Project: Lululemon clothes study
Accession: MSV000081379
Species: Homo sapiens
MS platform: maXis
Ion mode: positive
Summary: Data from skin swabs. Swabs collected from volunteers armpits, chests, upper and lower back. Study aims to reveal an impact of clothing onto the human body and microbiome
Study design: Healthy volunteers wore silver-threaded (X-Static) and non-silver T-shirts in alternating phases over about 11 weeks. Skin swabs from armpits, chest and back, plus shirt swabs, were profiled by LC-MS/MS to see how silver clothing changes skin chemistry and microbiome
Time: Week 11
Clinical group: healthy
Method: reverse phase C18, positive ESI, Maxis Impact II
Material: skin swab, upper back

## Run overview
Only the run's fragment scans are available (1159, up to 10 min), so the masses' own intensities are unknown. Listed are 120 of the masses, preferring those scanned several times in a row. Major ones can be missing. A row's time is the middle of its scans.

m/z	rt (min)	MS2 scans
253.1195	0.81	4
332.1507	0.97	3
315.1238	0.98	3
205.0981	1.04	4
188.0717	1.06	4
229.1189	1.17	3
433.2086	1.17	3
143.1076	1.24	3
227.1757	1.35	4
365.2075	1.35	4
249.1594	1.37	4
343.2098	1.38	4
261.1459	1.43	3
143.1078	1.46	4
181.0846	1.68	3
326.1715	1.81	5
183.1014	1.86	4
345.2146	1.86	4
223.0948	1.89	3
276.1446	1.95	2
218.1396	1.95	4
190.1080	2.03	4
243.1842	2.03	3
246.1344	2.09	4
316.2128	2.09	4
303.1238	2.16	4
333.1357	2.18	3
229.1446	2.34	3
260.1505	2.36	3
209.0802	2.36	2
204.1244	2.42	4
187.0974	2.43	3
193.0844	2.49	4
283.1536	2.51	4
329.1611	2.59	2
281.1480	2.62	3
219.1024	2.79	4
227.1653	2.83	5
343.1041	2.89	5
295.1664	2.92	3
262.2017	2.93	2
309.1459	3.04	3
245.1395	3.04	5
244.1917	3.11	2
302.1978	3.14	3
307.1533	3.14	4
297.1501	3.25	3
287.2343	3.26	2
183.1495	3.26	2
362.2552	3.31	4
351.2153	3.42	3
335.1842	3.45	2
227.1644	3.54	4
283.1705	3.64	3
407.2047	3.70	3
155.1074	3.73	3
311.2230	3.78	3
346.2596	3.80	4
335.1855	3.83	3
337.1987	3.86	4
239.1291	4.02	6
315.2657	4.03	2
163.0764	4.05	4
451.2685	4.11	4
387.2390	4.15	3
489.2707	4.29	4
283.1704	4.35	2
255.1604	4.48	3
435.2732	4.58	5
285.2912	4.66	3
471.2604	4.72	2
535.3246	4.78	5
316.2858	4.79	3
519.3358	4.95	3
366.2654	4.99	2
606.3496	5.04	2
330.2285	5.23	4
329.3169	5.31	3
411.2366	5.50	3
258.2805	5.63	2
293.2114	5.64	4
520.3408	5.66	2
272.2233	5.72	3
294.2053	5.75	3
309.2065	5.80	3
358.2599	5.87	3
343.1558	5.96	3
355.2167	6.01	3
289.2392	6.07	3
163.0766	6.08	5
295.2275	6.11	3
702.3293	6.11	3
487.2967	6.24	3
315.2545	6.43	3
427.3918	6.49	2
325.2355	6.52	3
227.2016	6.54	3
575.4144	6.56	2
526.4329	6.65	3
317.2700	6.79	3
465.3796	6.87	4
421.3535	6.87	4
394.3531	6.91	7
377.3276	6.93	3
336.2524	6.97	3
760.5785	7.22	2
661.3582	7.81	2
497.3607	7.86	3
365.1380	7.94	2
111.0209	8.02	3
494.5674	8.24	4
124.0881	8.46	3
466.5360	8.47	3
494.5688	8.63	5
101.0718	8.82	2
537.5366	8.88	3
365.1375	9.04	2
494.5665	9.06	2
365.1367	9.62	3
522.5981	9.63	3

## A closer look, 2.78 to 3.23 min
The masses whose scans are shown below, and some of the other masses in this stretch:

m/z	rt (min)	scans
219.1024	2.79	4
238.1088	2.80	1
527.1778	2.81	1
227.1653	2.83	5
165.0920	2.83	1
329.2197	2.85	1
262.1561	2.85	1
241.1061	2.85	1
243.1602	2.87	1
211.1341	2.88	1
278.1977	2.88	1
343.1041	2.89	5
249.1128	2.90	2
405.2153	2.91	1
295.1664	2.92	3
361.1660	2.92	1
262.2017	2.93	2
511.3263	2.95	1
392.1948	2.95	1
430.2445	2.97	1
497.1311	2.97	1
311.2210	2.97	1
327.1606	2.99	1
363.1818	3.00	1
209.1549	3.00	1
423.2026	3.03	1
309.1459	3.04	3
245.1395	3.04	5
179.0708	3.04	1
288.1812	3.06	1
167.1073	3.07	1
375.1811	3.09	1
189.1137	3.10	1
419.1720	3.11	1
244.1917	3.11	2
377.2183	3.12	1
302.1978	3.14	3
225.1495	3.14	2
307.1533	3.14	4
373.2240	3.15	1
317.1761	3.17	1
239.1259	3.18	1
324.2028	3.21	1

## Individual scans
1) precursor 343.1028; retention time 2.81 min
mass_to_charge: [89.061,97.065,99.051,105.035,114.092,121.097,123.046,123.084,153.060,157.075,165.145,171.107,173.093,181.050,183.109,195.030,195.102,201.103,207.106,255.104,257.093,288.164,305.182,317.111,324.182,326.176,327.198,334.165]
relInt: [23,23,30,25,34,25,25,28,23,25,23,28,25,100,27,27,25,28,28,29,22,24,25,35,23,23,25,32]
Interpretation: Tentative composition C15H19O9+. This scan alone may not settle the call. Much of the strong signal is not assigned to this ion.

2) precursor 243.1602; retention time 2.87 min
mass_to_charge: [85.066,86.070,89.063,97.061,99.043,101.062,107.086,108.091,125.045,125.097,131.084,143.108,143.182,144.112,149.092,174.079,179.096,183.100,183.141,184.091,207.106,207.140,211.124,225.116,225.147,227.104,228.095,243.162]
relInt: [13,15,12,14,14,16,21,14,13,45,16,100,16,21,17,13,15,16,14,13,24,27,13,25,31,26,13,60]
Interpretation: Ion formula C13H23O4+; adduct and structure open. This scan alone may not settle the call.

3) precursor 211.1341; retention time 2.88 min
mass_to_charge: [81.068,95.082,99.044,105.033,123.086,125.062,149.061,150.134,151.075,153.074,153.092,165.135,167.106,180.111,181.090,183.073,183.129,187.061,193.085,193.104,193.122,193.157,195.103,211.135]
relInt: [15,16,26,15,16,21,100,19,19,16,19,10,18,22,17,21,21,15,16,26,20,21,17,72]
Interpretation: Ion formula C12H19O3+; adduct and structure open. This scan alone may not settle the call.

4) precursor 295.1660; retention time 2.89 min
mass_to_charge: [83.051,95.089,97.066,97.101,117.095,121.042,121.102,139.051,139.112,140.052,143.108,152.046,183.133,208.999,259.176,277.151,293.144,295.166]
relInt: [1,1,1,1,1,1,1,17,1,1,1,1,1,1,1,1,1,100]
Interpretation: Ion C15H23N2O4+, likely [M+H]+ of C15H22N2O4; structure open. (p = 0.85).
Annotated peaks: 83.051: C5H7O+; 121.102: C9H13+; 139.051: C6H7N2O2+; 139.112: C9H15O+; 295.166: C15H23N2O4+ precursor

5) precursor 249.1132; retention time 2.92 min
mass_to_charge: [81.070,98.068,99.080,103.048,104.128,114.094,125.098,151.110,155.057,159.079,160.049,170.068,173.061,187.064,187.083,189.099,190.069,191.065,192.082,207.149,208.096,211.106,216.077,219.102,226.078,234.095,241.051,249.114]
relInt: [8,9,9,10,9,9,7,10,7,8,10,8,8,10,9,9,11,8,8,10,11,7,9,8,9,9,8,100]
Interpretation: Tentative composition C14H17O4+. This scan alone may not settle the call.

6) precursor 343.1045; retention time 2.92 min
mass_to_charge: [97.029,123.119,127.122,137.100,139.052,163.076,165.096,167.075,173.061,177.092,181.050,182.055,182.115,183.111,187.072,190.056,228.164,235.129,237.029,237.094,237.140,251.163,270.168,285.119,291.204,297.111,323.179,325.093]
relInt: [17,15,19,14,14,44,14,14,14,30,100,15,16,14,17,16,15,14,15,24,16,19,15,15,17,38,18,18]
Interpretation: Tentative composition C15H19O9+. This scan alone may not settle the call. Much of the strong signal is not assigned to this ion.

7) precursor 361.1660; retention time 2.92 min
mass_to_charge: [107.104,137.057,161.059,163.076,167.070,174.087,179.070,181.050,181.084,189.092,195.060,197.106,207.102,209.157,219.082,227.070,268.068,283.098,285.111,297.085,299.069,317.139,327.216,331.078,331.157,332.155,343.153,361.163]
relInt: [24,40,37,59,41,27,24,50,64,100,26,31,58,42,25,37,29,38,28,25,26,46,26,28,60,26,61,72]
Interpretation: Tentative composition C20H25O6+. (p = 0.85).
Annotated peaks: 161.059: C10H9O2+; 163.076: C10H11O2+; 167.070: C9H11O3+; 179.070: C10H11O3+; 181.050: C9H9O4+; 181.084: C10H13O3+; 189.092: C12H13O2+; 207.102: C12H15O3+; 227.070: C14H11O3+; 283.098: C17H15O4+; 285.111: C17H17O4+; 317.139: C18H21O5+; 331.157: C19H23O5+; 343.153: C20H23O5+; 361.163: C20H25O6+ precursor

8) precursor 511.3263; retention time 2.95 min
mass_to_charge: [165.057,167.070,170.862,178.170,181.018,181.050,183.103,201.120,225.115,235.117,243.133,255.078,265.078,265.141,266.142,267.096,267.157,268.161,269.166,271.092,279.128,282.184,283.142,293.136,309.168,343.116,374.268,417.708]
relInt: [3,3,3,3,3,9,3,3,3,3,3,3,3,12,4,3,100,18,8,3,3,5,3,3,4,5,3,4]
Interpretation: Ion formula C26H48NaO8+; adduct and structure open. This scan alone may not settle the call. (p = 0.94).
Annotated peaks: 181.050: C9H9O4+

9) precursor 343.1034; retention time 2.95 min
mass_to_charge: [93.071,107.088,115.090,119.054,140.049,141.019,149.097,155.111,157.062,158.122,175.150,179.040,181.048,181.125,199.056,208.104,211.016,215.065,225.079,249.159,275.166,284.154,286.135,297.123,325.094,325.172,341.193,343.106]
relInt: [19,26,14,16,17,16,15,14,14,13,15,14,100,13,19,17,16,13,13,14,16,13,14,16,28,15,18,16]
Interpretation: Tentative composition C15H19O9+. This scan alone may not settle the call. Much of the strong signal is not assigned to this ion.

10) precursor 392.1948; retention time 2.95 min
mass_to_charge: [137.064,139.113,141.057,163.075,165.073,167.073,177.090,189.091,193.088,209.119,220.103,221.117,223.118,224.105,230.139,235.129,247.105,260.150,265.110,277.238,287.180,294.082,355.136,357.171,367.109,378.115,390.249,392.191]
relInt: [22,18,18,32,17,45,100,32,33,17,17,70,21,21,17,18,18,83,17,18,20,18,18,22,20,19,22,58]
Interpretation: Ion C18H26N5O5+, likely [M+H]+ of C18H25N5O5; structure open. (p = 0.87). Likely class: Purine nucleosides. This scan alone may not settle the call.
Ranked candidates for C18H25N5O5 [M+H]+: 16% CCCCCC(O)c1cnc2c3ncn(C4OC(CO)C(O)C4O)c3ncn12 (in silico); 9% CCCCCC(O)C#Cc1nc(N)c2ncn(C3OC(CO)C(O)C3O)c2n1; 75% other
Annotated peaks: 139.113: C9H15O+; 163.075: C10H11O2+; 177.090: C11H13O2+; 189.091: C12H13O2+; 220.103: C6H14N5O4+; 221.117: C13H17O3+; 223.118: C10H15N4O2+; 235.129: C9H19N2O5+; 247.105: C8H15N4O5+; 294.082: C11H12N5O5+; 392.191: C18H26N5O5+ precursor

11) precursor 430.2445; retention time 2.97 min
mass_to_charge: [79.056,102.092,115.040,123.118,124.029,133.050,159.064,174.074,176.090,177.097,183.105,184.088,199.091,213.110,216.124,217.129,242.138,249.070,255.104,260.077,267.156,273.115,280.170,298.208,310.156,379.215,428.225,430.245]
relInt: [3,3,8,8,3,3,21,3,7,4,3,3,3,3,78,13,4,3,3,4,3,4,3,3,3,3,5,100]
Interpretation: [M+H]+ of C21H35NO8; best candidate, uncertain: COC(=O)CCC(=O)OCCN1C(C)(C)CC(OC(=O)CCC(=O)OC)CC1(C)C. This scan alone may not settle the call. (p = 0.59).
Ranked candidates for C21H35NO8 [M+H]+: 59% COC(=O)CCC(=O)OCCN1C(C)(C)CC(OC(=O)CCC(=O)OC)CC1(C)C; 41% other
Annotated peaks: 102.092: C5H12NO+; 115.040: C5H7O3+; 123.118: C9H15+; 159.064: C7H11O4+; 176.090: C7H14NO4+; 213.110: C11H17O4+; 216.124: C10H18NO4+; 242.138: C12H20NO4+; 260.077: C10H14NO7+; 430.245: C21H36NO8+ precursor

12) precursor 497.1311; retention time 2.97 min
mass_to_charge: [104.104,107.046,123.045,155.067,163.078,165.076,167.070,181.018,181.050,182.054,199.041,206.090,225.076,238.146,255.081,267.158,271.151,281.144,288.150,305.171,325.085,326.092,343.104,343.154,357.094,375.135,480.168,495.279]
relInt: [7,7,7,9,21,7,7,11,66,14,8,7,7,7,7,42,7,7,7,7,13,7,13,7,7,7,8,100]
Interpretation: Tentative composition C22H25O13+. This scan alone may not settle the call.

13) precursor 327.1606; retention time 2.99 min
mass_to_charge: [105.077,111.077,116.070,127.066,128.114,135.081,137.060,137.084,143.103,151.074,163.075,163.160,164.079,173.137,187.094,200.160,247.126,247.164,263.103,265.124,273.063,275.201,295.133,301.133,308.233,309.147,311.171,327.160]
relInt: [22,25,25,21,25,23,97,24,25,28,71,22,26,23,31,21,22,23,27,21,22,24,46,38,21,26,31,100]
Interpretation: Tentative composition C20H23O4+. Much of the strong signal is not assigned to this ion.

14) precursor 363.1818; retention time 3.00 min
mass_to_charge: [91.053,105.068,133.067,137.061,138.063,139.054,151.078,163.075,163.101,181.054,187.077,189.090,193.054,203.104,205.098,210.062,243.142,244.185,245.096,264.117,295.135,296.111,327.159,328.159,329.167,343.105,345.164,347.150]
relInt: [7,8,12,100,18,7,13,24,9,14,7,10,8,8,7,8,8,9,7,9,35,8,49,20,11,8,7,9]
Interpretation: Tentatively Secoisolariciresinol, COc1cc(CC(CO)C(CO)Cc2ccc(O)c(OC)c2)ccc1O or a related isomer (C20H26O6, [M+H]+). (p = 0.60).
Ranked candidates for C20H26O6 [M+H]+: 24% Secoisolariciresinol, COc1cc(CC(CO)C(CO)Cc2ccc(O)c(OC)c2)ccc1O; 14% Tetrahydrodehydrodiconiferyl alcohol, COc1cc(CC(CO)c2cc(CCCO)cc(OC)c2O)ccc1O; 8% COc1cc(CC(CO)C(CO)Cc2ccc(O)c(CO)c2)ccc1O; 54% other
Annotated peaks: 91.053: C7H7+; 137.061: C8H9O2+; 139.054: C11H7+; 163.075: C10H11O2+; 187.077: C12H11O2+; 189.090: C12H13O2+; 245.096: C18H13O+; 295.135: C19H19O3+; 327.159: C20H23O4+; 347.150: C19H23O6+

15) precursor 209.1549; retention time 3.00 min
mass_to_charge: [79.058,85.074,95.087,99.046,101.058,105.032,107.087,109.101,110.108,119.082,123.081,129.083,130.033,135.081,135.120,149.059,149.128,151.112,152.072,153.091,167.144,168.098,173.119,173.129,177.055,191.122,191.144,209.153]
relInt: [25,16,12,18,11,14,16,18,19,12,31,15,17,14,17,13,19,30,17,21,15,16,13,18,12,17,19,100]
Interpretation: Tentative composition C13H21O2+.

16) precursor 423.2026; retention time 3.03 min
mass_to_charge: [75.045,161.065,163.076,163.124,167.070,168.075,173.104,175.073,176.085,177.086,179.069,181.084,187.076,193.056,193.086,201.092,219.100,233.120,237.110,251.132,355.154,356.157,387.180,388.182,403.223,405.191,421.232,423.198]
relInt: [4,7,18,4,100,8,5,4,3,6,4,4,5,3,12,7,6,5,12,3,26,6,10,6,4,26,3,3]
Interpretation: [M+H]+ of C22H30O8; best candidate, uncertain: 5,5'-Dimethoxysecoisolariciresinol, COc1cc(CC(CO)C(CO)Cc2cc(OC)c(O)c(OC)c2)cc(OC)c1O. (p = 0.56).
Ranked candidates for C22H30O8 [M+H]+: 56% 5,5'-Dimethoxysecoisolariciresinol, COc1cc(CC(CO)C(CO)Cc2cc(OC)c(O)c(OC)c2)cc(OC)c1O; 44% other
Annotated peaks: 163.076: C10H11O2+; 167.070: C9H11O3+; 179.069: C10H11O3+; 181.084: C10H13O3+; 187.076: C12H11O2+; 193.086: C11H13O3+; 201.092: C13H13O2+; 219.100: C13H15O3+; 233.120: C14H17O3+; 237.110: C13H17O4+; 355.154: C21H23O5+; 387.180: C22H27O6+; 405.191: C22H29O7+; 423.198: C22H31O8+ precursor

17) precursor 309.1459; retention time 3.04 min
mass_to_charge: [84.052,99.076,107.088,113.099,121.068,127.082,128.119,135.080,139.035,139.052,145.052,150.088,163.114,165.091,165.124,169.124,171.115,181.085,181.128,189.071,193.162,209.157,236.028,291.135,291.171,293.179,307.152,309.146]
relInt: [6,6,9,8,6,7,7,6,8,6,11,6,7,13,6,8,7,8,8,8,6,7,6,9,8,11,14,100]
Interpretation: Tentative composition C15H21N2O5+. This scan alone may not settle the call.

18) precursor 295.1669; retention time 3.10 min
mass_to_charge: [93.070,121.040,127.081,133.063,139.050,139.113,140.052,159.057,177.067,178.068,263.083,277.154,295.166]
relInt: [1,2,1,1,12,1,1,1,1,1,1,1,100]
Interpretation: Ion C15H23N2O4+, likely [M+H]+ of C15H22N2O4; structure open. (p = 0.87).
Annotated peaks: 93.070: C7H9+; 121.040: C6H5N2O+; 133.063: C9H9O+; 139.050: C6H7N2O2+; 139.113: C9H15O+; 159.057: C9H7N2O+; 177.067: C9H9N2O2+; 277.154: C15H21N2O3+; 295.166: C15H23N2O4+ precursor

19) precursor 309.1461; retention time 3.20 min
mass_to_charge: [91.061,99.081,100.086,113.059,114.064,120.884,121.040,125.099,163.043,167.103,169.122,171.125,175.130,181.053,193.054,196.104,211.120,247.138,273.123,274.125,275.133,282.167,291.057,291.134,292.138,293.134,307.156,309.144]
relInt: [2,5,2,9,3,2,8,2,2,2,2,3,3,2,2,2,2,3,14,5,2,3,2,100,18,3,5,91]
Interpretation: Ion C15H21N2O5+, likely [M+H]+ of C15H20N2O5; structure open. (p = 0.79).
Annotated peaks: 99.081: C6H11O+; 113.059: C6H9O2+; 121.040: C6H5N2O+; 273.123: C15H17N2O3+; 291.134: C15H19N2O4+; 309.144: C15H21N2O5+ precursor

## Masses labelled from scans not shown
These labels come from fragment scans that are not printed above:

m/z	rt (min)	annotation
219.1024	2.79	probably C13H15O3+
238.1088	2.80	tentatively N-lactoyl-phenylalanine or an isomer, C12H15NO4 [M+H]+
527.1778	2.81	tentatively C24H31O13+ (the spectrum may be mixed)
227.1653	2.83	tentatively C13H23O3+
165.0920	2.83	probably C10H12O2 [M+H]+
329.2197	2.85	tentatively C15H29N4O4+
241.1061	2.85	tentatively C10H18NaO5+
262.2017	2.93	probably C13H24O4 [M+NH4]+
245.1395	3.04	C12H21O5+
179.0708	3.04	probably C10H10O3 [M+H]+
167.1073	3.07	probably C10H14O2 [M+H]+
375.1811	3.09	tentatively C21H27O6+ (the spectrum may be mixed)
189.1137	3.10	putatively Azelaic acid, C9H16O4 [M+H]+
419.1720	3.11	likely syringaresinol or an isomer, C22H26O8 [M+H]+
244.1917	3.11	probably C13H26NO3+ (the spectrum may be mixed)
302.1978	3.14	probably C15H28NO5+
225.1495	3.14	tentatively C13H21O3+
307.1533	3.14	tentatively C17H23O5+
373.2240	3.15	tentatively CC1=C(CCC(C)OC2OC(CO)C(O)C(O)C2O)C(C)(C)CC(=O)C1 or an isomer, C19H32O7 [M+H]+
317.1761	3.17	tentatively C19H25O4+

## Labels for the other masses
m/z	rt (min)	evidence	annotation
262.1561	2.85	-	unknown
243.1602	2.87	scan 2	probably C13H23O4+
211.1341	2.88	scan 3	probably C12H19O3+
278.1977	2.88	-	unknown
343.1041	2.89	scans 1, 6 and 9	tentatively C15H19O9+ (the spectrum may be mixed)
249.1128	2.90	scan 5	tentatively C14H17O4+
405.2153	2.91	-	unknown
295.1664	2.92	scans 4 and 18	probably C15H22N2O4 [M+H]+
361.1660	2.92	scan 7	tentatively C20H25O6+
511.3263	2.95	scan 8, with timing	probably [2M+Na]+ of the molecule that gives 262.2017 (C13H24O4)
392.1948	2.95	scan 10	probably C18H25N5O5 [M+H]+
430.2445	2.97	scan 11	tentatively COC(=O)CCC(=O)OCCN1C(C)(C)CC(OC(=O)CCC(=O)OC)CC1(C)C, C21H35NO8 [M+H]+, usually a lab contaminant
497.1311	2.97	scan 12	tentatively C22H25O13+
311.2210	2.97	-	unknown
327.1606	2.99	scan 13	tentatively C20H23O4+ (the spectrum may be mixed)
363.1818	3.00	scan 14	tentatively Secoisolariciresinol or an isomer, C20H26O6 [M+H]+
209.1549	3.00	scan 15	tentatively C13H21O2+
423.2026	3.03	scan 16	tentatively 5,5'-Dimethoxysecoisolariciresinol, C22H30O8 [M+H]+
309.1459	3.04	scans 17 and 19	probably C15H20N2O5 [M+H]+
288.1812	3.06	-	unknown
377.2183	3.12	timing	probably [2M+H]+ of the molecule that gives 189.1137 (putatively Azelaic acid)
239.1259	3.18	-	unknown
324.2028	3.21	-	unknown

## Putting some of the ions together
- At 2.93 min, 2 masses probably come from one molecule, C13H24O4: 262.2017 [M+NH4]+ and 511.3263 [2M+Na]+.
- At 3.10 min, 2 masses probably come from one molecule, putatively Azelaic acid (C9H16O4): 189.1137 [M+H]+ and 377.2183 [2M+H]+.